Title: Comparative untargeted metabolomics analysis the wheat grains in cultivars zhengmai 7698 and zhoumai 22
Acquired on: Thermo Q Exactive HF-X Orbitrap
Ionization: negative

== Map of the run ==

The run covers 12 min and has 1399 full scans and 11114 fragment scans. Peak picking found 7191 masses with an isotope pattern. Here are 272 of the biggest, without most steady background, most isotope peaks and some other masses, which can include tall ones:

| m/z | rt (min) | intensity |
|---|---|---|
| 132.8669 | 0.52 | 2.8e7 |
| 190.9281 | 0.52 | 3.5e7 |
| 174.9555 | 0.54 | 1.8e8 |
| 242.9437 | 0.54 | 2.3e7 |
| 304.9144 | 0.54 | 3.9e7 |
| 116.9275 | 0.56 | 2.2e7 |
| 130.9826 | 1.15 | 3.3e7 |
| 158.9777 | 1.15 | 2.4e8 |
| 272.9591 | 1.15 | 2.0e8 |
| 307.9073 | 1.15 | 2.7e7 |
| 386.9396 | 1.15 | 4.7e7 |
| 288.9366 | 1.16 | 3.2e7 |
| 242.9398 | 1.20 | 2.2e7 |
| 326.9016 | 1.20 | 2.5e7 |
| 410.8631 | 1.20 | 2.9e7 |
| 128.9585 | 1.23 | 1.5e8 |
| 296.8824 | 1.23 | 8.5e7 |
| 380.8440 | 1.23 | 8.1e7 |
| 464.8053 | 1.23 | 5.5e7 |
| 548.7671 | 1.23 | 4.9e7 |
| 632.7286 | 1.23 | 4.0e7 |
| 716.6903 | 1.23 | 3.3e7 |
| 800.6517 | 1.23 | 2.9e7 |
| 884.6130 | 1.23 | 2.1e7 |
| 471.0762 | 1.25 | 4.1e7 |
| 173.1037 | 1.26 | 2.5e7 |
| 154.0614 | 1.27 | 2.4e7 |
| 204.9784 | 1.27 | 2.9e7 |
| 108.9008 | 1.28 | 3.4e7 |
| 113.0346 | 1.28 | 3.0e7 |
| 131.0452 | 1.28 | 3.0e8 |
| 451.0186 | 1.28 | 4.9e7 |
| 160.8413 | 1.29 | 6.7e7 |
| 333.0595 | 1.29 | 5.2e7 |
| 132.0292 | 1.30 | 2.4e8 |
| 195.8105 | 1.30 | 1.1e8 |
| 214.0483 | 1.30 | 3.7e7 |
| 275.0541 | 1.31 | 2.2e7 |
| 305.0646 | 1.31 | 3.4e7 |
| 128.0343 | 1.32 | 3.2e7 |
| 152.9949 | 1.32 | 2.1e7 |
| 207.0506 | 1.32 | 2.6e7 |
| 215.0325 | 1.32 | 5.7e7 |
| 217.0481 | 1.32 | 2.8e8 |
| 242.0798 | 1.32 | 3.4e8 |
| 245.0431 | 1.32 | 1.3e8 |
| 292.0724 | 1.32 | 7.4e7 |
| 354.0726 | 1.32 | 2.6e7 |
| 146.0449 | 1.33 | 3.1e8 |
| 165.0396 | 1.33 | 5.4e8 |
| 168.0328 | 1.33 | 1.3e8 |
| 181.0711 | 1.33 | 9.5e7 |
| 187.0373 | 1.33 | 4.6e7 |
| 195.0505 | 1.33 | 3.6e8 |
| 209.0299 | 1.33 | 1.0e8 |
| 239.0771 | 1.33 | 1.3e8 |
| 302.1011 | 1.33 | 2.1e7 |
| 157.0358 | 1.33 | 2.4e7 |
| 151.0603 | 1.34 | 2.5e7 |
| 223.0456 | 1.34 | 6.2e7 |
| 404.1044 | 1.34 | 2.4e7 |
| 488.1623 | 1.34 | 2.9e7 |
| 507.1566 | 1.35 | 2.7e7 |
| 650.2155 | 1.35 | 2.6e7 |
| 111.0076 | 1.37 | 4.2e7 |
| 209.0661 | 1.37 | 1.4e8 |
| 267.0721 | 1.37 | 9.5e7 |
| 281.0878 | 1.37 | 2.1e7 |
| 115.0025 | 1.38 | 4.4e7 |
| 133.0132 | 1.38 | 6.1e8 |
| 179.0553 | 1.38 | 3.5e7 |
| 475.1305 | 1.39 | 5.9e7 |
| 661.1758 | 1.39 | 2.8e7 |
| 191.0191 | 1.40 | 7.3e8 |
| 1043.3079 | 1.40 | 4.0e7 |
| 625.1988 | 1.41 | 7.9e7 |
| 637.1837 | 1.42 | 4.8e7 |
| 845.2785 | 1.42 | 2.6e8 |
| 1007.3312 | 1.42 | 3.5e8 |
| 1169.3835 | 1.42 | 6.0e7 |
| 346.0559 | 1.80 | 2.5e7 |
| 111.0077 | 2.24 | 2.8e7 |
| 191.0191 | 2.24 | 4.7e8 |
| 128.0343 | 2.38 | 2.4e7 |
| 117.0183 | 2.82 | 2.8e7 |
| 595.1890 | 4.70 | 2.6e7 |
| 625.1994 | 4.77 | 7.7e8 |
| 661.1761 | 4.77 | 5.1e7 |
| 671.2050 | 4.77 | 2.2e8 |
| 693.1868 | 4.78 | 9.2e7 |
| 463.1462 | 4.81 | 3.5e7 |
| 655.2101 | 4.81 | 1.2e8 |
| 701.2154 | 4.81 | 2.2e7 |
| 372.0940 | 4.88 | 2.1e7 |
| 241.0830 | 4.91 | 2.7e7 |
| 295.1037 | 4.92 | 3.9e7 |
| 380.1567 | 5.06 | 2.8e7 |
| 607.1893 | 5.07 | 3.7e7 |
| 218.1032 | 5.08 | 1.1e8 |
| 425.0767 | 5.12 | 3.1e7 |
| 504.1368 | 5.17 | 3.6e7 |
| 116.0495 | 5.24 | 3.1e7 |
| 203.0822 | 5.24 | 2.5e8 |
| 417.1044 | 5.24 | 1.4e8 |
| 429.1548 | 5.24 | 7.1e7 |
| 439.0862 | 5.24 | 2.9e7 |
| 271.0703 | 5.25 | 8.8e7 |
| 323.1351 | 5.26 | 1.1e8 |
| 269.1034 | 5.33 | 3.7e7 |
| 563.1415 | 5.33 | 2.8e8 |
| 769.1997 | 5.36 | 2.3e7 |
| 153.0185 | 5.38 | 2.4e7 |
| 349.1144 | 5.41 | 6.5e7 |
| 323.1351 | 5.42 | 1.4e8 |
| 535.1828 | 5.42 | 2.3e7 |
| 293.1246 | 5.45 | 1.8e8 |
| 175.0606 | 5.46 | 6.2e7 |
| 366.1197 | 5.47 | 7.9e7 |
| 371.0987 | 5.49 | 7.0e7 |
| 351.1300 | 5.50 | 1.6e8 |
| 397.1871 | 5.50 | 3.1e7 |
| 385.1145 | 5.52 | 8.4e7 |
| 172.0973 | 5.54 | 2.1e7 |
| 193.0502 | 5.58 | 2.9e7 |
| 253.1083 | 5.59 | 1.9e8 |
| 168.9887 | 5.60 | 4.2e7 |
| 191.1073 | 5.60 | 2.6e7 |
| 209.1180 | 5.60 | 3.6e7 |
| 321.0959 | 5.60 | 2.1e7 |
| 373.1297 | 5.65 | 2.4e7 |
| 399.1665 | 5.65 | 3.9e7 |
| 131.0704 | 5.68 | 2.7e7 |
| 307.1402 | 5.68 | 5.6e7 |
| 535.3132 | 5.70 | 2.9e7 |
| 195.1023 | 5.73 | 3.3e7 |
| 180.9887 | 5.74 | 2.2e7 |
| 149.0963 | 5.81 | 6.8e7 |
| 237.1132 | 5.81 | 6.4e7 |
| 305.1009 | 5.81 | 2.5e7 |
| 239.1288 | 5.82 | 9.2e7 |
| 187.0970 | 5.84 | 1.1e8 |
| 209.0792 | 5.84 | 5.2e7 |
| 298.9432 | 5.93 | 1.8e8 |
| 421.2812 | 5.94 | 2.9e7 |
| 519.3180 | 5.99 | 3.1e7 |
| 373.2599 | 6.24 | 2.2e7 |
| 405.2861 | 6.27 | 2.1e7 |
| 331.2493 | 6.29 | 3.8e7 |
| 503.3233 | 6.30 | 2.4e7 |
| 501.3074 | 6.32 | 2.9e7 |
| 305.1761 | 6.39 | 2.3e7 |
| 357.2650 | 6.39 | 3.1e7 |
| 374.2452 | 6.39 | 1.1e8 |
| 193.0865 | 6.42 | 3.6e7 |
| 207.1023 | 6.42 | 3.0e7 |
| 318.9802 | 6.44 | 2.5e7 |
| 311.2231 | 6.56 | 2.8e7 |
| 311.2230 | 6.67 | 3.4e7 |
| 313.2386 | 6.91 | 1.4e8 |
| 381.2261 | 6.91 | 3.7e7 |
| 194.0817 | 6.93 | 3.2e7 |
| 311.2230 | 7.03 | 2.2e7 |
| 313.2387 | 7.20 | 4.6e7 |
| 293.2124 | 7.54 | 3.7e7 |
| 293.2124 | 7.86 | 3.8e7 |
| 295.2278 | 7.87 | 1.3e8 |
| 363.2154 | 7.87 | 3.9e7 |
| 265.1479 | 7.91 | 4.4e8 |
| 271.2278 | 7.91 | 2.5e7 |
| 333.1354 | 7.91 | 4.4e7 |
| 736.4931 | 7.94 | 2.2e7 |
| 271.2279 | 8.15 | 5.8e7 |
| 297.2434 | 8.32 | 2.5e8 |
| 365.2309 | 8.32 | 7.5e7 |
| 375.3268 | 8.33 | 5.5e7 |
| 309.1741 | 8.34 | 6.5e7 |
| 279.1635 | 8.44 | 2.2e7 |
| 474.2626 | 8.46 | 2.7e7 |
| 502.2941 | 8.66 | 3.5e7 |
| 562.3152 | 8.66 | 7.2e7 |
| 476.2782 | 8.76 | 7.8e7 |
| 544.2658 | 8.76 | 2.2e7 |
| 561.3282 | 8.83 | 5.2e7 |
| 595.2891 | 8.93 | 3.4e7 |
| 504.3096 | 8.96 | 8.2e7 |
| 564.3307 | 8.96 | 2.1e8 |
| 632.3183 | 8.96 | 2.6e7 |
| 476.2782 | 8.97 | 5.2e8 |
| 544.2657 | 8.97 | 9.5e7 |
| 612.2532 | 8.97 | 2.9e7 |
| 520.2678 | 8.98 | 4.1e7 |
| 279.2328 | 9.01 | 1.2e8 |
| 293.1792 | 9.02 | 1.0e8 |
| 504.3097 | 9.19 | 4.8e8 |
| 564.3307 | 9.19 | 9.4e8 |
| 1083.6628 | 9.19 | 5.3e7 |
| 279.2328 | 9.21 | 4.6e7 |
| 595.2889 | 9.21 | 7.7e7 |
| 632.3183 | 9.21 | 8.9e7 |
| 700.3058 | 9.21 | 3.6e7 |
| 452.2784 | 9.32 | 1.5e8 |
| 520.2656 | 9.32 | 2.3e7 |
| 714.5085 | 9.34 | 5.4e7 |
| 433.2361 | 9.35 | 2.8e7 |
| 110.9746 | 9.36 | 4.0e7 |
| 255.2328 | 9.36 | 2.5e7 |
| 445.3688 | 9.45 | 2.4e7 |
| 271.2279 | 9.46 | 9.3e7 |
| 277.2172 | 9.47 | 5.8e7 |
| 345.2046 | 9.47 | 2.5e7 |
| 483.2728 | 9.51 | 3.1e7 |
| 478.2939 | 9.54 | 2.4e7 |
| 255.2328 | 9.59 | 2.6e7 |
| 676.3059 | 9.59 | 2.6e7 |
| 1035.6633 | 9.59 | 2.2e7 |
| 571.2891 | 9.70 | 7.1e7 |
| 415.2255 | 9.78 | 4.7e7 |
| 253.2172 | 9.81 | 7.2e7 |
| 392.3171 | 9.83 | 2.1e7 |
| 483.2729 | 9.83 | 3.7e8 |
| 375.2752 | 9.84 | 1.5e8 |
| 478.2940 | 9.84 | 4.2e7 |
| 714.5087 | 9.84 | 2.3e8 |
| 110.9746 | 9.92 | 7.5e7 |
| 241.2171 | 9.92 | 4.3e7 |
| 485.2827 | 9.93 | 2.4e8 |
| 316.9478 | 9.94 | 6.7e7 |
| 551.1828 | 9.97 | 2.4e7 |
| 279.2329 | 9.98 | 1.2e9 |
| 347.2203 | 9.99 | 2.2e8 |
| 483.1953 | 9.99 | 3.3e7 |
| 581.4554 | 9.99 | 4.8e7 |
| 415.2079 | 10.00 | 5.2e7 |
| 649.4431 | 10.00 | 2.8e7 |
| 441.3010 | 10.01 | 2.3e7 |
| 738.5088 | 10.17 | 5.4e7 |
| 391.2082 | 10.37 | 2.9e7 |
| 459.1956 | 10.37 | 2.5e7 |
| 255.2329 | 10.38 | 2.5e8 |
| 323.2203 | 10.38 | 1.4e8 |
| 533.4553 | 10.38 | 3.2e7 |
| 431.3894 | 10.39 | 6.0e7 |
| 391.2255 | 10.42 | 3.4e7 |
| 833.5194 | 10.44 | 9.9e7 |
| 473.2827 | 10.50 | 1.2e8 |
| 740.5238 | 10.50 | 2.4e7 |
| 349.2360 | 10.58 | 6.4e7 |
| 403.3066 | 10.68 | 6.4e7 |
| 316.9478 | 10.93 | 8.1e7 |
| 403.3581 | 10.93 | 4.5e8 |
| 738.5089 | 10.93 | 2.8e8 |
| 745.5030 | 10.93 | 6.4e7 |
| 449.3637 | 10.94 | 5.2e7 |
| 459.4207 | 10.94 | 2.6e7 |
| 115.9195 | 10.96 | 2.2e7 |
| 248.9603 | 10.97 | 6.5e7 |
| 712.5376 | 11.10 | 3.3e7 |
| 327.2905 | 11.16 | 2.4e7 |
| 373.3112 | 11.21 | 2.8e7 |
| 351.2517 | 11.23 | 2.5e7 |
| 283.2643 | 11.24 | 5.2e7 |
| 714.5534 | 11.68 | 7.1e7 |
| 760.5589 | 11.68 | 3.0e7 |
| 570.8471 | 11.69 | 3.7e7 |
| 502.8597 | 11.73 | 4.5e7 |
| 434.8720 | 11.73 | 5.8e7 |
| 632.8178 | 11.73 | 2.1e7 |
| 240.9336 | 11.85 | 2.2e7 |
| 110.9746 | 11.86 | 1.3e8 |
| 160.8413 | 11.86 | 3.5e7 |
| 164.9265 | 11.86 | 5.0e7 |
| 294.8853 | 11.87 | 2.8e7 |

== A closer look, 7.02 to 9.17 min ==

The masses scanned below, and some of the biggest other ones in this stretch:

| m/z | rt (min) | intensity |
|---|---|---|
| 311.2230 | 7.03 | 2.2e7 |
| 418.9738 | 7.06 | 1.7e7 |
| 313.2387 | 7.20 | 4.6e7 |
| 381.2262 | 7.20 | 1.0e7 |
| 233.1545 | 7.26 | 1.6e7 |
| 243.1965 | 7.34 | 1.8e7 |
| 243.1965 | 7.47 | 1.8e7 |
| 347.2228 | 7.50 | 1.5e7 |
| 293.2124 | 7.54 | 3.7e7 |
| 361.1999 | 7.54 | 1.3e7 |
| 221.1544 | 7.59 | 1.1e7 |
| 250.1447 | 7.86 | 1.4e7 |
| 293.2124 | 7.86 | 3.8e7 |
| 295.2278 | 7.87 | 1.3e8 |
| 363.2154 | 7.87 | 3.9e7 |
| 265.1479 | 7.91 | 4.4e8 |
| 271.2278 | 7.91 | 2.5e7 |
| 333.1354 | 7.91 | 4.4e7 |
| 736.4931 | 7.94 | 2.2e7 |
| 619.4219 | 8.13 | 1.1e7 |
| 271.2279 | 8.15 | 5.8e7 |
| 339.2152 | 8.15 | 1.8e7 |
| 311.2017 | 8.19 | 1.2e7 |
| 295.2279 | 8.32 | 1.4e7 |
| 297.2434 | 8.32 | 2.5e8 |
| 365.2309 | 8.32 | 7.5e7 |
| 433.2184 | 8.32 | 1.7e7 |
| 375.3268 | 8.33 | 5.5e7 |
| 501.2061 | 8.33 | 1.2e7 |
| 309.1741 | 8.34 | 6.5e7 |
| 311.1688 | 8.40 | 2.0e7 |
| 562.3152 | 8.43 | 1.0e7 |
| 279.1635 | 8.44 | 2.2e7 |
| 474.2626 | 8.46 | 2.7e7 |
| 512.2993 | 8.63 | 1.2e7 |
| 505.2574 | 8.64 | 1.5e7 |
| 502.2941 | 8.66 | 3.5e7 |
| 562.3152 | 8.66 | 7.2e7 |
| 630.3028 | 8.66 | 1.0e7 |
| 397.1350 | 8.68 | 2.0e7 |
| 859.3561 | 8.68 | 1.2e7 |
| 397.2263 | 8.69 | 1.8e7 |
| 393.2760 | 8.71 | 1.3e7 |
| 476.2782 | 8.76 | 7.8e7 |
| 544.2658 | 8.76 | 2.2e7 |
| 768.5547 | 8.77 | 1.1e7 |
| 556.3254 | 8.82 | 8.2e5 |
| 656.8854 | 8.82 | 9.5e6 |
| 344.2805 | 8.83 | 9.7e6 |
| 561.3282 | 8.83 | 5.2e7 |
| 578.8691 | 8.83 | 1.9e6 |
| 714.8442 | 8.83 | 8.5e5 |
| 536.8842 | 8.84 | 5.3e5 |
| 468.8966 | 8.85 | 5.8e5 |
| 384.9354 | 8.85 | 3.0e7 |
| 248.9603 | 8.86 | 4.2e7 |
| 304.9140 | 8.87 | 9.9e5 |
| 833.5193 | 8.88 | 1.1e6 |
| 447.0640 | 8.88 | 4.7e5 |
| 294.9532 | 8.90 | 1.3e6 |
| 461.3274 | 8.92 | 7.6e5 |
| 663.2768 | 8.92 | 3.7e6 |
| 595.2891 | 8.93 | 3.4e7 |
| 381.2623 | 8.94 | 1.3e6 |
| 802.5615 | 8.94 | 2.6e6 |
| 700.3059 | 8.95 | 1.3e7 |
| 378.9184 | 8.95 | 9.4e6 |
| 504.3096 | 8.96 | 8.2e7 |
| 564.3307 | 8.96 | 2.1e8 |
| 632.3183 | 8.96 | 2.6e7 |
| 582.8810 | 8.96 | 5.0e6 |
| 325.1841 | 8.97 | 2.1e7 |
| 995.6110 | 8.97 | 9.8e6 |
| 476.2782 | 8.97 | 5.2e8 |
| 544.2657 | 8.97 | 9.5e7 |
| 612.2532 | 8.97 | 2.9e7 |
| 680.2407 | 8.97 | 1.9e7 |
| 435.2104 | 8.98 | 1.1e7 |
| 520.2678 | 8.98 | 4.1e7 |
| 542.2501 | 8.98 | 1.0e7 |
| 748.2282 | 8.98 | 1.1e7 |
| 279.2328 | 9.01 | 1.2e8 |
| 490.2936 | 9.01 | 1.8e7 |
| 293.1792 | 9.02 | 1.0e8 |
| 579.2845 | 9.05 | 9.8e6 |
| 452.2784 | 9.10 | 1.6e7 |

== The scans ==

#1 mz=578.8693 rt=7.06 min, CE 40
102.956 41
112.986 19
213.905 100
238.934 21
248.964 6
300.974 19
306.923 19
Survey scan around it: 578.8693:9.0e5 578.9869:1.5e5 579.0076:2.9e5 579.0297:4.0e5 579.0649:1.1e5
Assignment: Reads as inorganic or metal-containing ion. Confidence 0.65. The spectrum may be mixed.

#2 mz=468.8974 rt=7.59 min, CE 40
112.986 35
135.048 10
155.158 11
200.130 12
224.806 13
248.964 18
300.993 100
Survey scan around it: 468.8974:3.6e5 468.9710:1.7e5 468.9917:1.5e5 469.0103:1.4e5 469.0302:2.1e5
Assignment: Reads as inorganic or metal-containing ion. Confidence 0.80. The spectrum may be mixed.

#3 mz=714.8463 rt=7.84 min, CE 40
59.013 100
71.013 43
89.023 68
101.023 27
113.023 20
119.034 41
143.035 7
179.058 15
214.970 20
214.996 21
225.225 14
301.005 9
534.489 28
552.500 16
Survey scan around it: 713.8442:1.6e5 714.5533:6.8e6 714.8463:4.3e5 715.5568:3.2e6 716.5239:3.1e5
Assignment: No annotation. The spectrum may be mixed.

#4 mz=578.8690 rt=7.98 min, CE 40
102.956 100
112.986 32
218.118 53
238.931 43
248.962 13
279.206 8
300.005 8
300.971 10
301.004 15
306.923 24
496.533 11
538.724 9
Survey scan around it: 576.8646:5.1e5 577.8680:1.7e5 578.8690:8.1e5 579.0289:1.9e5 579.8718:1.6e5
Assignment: Reads as inorganic or metal-containing ion. Confidence 0.80.

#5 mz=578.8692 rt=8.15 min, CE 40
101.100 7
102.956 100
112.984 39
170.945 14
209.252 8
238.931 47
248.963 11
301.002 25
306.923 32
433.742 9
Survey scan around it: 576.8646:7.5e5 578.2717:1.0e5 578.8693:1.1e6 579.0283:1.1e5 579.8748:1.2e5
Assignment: Reads as inorganic or metal-containing ion. Confidence 0.80.

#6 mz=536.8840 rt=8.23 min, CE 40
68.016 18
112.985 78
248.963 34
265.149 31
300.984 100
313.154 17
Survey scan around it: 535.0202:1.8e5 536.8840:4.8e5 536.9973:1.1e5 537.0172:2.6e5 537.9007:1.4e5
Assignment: Reads as inorganic or metal-containing ion. Confidence 0.80.

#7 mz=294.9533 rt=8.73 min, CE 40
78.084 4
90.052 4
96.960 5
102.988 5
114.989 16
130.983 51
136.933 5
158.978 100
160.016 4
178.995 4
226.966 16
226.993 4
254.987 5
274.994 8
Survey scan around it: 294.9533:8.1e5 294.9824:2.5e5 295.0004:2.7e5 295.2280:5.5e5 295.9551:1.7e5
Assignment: Reads as inorganic or metal-containing ion. Confidence 0.80. The spectrum may be mixed.

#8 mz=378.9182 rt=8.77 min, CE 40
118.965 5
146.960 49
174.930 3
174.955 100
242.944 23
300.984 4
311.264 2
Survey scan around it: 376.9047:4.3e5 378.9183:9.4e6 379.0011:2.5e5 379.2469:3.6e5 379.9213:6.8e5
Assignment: Reads as inorganic or metal-containing ion. Confidence 0.80.

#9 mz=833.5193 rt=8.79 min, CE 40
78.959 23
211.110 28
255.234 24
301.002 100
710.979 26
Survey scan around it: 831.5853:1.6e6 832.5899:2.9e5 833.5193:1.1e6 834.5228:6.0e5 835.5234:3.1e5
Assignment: Assigned product ions: 211.110 C15H15O-, 78.959 O3P-. Tentative composition C43H78O13P-.

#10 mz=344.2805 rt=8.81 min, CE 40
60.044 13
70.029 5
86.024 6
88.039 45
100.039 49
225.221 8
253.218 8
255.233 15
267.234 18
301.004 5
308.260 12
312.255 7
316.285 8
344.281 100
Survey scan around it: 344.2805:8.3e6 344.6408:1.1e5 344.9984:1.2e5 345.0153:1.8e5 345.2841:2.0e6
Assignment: Not annotated.

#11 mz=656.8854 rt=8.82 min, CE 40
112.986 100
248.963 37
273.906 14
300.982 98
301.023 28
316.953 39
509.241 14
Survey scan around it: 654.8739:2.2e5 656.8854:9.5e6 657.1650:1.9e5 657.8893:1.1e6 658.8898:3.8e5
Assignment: Reads as inorganic or metal-containing ion. A better scan would help confirm this. Confidence 0.78.

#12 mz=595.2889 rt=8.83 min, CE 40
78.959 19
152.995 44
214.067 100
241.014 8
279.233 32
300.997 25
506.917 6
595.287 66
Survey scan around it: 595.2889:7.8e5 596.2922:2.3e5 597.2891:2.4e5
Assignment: Fragment formulas: 152.995 C3H6O5P-, 78.959 O3P-. Probably LPI 18:2, C27H49O12P, as [M-H]-. Confidence 0.74.

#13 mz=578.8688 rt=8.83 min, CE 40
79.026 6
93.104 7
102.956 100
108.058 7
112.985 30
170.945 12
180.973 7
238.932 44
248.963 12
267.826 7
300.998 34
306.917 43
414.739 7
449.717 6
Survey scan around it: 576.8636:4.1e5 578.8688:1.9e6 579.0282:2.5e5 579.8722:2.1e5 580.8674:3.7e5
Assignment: Reads as inorganic or metal-containing ion. Confidence 0.80.

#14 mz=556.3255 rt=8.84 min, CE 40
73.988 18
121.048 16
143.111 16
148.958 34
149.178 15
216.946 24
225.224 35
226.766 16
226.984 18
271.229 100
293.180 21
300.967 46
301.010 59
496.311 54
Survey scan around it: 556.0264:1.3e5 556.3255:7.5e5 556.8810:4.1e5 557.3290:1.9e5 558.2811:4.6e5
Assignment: The ion is C25H51NO10P-. A better scan would help confirm this.

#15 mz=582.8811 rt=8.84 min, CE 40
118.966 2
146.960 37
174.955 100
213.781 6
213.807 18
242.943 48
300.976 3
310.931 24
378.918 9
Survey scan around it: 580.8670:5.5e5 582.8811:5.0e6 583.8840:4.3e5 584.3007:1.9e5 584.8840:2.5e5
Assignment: Reads as inorganic or metal-containing ion. Confidence 0.80.

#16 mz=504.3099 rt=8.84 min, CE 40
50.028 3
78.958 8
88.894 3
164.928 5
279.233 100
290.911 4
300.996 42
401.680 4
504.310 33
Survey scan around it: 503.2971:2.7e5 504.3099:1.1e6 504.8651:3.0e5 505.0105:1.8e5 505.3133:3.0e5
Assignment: Tentative composition C25H47NO7P-.

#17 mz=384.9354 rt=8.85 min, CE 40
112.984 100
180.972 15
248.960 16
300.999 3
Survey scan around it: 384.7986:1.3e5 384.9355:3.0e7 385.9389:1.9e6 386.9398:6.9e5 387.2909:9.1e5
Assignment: Likely salt cluster ion: C6O6F9Na2-. Confidence 0.96.

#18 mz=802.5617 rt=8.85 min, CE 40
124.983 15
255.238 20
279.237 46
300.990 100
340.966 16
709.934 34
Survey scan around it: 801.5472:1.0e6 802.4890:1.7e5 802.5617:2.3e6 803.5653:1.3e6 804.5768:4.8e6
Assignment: Tentative composition C43H81NO10P-. A better scan would help confirm this. Much of the strong signal is not assigned to this ion.

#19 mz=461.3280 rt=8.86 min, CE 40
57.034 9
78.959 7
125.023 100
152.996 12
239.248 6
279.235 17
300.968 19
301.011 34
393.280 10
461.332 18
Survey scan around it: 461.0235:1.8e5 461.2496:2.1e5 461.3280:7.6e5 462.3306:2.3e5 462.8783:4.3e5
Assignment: Assigned product ions: 125.023 C6H5O3-, 57.034 C3H5O-. Tentative composition C28H45O5-. Confidence 0.73. The spectrum may be mixed.
Chance of each structure: 2,5,7-trihydroxy-2-nonadecyl-3H-chromen-4-one, CCCCCCCCCCCCCCCCCCCC1(O)CC(=O)c2c(O)cc(O)cc2O1 as [M-H]- (20%) | Paricalcitol, CC(C=CC(C)C(C)(C)O)C1CCC2C(=CC=C3CC(O)CC(O)C3)CCCC21C as [M+HCOO]- (10%) | 1-(2,4,6-trihydroxy-3-undecanoylphenyl)undecan-1-one, CCCCCCCCCCC(=O)c1c(O)cc(O)c(C(=O)CCCCCCCCCC)c1O as [M-H]- (4%) | not listed (66%)

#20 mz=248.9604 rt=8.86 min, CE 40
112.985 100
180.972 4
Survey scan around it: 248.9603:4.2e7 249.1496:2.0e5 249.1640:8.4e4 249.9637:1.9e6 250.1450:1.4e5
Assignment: Likely salt cluster ion: C4O4F6Na-. Confidence 0.97.

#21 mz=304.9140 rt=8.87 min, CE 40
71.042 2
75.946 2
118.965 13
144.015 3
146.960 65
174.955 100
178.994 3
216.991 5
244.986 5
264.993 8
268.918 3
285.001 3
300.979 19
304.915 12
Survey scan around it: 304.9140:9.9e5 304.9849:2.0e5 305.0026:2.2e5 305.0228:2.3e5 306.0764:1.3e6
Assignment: Reads as inorganic or metal-containing ion. Confidence 0.80.

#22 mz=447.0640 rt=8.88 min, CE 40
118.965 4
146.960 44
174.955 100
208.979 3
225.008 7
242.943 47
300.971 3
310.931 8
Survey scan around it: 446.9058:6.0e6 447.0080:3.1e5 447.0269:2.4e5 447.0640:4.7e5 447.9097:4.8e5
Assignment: Reads as inorganic or metal-containing ion. Confidence 0.80. The spectrum may be mixed.

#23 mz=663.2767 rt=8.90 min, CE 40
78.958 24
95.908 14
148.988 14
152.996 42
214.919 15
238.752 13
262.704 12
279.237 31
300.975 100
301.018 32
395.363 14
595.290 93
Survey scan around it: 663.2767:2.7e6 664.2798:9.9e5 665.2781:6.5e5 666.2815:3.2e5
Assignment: Appears at about the same time as scan 12, and together they fit one molecule, C27H49O12P, as [M-H]- there and [M-H+HCOONa]- here. That would make the ion C28H49NaO14P-.

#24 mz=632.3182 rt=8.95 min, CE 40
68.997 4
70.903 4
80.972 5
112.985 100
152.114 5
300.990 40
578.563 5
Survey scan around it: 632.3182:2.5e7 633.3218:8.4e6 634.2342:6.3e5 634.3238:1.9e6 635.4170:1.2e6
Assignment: The ion is C28H52NNaO11P-. This ion alone may not settle the call. Confidence 0.98.

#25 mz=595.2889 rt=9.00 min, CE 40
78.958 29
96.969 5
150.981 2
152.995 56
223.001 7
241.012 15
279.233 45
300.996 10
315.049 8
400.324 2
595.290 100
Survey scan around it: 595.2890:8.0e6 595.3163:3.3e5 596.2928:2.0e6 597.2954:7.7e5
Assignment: Peaks explained: 315.049 C16H11O7-, 152.995 C3H6O5P-, 78.958 O3P-. Lipid: LPI 18:2 (C27H49O12P, [M-H]-).

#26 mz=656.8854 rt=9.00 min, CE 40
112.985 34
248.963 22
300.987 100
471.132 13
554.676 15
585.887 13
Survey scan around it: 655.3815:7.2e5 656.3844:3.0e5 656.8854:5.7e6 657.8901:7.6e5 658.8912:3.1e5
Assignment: Reads as inorganic or metal-containing ion. Confidence 0.80.

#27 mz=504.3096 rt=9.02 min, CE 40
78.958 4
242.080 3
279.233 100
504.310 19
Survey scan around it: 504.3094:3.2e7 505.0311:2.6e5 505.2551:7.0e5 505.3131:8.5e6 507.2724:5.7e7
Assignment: The ion is C25H47NO7P-. This ion alone may not settle the call.

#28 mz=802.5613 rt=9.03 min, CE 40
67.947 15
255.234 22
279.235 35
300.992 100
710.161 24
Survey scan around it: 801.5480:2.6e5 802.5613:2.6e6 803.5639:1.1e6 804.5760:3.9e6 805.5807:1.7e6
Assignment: Tentative composition C43H81NO10P-.

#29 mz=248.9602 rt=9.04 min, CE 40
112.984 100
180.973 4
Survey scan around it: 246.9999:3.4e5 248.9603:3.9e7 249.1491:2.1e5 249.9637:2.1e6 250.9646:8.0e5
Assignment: Likely salt cluster ion: C4O4F6Na-. Confidence 0.97.

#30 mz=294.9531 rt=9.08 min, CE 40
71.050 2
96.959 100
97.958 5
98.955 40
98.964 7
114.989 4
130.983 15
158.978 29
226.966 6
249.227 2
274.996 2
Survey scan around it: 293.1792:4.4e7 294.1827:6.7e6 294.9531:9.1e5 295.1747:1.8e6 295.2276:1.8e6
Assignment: Reads as inorganic or metal-containing ion. Confidence 0.80. The spectrum may be mixed.

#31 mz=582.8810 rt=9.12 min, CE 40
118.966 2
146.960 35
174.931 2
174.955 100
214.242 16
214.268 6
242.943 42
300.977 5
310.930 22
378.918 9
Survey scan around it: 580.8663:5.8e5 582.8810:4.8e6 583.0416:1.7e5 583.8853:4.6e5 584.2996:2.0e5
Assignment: Reads as inorganic or metal-containing ion. Confidence 0.80.

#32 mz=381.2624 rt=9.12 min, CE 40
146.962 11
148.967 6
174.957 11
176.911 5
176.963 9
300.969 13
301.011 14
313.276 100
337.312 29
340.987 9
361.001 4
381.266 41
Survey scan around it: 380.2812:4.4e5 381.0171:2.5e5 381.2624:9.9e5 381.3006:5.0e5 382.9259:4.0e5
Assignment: Tentative composition C20H38NaO5-. This ion alone may not settle the call. The spectrum may be mixed.

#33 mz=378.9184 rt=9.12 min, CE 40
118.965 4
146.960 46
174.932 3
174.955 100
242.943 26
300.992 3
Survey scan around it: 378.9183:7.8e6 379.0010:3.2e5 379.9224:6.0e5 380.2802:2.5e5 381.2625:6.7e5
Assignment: Reads as inorganic or metal-containing ion. Confidence 0.80.

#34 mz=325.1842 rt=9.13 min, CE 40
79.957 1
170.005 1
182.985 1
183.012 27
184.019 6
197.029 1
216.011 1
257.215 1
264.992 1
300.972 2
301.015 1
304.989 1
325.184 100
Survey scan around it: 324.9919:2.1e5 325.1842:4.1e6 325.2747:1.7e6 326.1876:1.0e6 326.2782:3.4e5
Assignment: Tentative formulas, best first: C18H29O3S-, score 0.32.

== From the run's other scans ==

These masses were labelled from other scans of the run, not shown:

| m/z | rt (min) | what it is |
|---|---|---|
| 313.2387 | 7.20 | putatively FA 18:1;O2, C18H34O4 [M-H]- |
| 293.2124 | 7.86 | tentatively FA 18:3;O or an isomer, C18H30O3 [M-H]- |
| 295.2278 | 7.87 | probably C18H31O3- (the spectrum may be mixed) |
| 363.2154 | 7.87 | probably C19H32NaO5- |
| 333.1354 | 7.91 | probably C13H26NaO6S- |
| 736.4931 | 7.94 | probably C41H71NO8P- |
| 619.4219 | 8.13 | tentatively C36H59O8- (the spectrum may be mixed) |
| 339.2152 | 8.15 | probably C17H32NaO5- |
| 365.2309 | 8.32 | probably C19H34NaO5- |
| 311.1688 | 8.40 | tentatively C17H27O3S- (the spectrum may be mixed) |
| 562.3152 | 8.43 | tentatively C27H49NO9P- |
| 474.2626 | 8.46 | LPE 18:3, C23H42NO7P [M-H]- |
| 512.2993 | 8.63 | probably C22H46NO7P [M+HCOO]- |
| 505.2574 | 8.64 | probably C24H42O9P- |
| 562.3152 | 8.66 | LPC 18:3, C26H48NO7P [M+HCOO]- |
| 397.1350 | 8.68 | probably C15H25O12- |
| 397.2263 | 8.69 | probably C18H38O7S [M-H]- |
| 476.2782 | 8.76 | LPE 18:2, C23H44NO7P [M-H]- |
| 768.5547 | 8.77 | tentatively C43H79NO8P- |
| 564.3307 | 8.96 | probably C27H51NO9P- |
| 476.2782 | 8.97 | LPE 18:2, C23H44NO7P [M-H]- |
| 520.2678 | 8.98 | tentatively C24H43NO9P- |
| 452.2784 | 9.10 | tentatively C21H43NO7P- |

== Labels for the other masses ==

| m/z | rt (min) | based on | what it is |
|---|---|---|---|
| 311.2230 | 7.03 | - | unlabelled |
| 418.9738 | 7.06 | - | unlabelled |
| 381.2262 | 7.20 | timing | probably [M-H+HCOONa]- of the molecule that gives 313.2387 (putatively FA 18:1;O2) |
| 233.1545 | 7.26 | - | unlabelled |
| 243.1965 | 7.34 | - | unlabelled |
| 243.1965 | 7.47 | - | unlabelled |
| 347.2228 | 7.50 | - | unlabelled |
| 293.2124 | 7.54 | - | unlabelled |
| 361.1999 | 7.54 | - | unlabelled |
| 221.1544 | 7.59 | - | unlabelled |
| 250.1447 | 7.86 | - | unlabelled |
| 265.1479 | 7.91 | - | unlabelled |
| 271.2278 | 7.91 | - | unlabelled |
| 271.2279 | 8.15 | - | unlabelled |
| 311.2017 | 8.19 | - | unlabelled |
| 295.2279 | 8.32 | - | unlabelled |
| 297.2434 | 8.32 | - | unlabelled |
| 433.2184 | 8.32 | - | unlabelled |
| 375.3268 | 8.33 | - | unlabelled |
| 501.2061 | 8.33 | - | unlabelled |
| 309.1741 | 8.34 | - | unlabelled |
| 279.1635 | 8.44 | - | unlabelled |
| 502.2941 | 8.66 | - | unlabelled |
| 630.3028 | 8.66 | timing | probably [M+HCOO+HCOONa]- of the molecule that gives 562.3152 (LPC 18:3) |
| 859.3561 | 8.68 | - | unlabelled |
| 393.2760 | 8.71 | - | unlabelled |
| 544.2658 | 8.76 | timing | probably [M-H+HCOONa]- of the molecule that gives 476.2782 (LPE 18:2) |
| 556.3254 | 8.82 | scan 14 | probably C25H51NO10P- |
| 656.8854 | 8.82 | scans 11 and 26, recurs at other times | probably an inorganic or metal-containing ion (perhaps background, or a peak's tail) |
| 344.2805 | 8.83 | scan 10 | unlabelled |
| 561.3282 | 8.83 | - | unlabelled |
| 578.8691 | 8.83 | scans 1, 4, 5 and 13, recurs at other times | probably an inorganic or metal-containing ion (perhaps background, or a peak's tail) |
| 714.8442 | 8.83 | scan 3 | unlabelled |
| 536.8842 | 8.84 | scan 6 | probably an inorganic or metal-containing ion |
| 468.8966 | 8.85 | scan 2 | probably an inorganic or metal-containing ion |
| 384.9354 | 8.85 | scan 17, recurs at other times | probably a salt cluster ion (perhaps background, or a peak's tail) |
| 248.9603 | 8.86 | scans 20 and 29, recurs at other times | probably a salt cluster ion (perhaps background, or a peak's tail) |
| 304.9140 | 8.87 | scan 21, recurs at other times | probably an inorganic or metal-containing ion (perhaps background, or a peak's tail) |
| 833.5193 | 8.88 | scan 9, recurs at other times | tentatively C43H78O13P- (perhaps background, or a peak's tail) |
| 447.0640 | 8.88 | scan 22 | probably an inorganic or metal-containing ion |
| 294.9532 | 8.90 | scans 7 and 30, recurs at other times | probably an inorganic or metal-containing ion (perhaps background, or a peak's tail) |
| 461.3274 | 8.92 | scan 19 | tentatively C28H45O5- (the spectrum may be mixed) |
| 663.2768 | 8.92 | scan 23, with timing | probably [M-H+HCOONa]- of the molecule that gives 595.2891 (likely LPI 18:2) |
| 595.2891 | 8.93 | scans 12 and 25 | likely LPI 18:2, C27H49O12P [M-H]- |
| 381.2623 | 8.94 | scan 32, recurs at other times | tentatively C20H38NaO5- (the spectrum may be mixed) (perhaps background, or a peak's tail) |
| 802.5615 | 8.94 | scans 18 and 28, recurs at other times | tentatively C43H81NO10P- (the spectrum may be mixed) (perhaps background, or a peak's tail) |
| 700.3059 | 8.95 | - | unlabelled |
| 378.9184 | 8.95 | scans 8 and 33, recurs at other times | probably an inorganic or metal-containing ion (perhaps background, or a peak's tail) |
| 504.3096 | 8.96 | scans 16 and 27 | tentatively C25H47NO7P- |
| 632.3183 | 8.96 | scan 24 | probably C28H52NNaO11P- |
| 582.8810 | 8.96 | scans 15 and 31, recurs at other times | probably an inorganic or metal-containing ion (perhaps background, or a peak's tail) |
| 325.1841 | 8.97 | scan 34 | unlabelled |
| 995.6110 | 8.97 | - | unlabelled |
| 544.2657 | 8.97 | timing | probably [M-H+HCOONa]- of the molecule that gives 476.2782 (LPE 18:2) |
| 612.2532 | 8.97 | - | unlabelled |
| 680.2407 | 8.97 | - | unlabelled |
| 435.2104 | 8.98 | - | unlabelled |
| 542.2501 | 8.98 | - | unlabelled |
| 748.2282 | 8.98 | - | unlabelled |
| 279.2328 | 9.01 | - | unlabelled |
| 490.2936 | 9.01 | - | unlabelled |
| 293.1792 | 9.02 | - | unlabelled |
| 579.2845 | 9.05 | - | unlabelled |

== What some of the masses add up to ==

- At 7.20 min, 2 masses probably come from one molecule, putatively FA 18:1;O2 (C18H34O4): 313.2387 [M-H]- and 381.2262 [M-H+HCOONa]-.
- At 8.66 min, 2 masses probably come from one molecule, LPC 18:3 (C26H48NO7P): 562.3152 [M+HCOO]- and 630.3028 [M+HCOO+HCOONa]-.
- At 8.76 min, 2 masses probably come from one molecule, LPE 18:2 (C23H44NO7P): 476.2782 [M-H]- and 544.2658 [M-H+HCOONa]-.
- At 8.93 min, 2 masses probably come from one molecule, likely LPI 18:2 (C27H49O12P): 595.2891 [M-H]- and 663.2768 [M-H+HCOONa]-.
- At 8.97 min, 2 masses probably come from one molecule, LPE 18:2 (C23H44NO7P): 476.2782 [M-H]- and 544.2657 [M-H+HCOONa]-.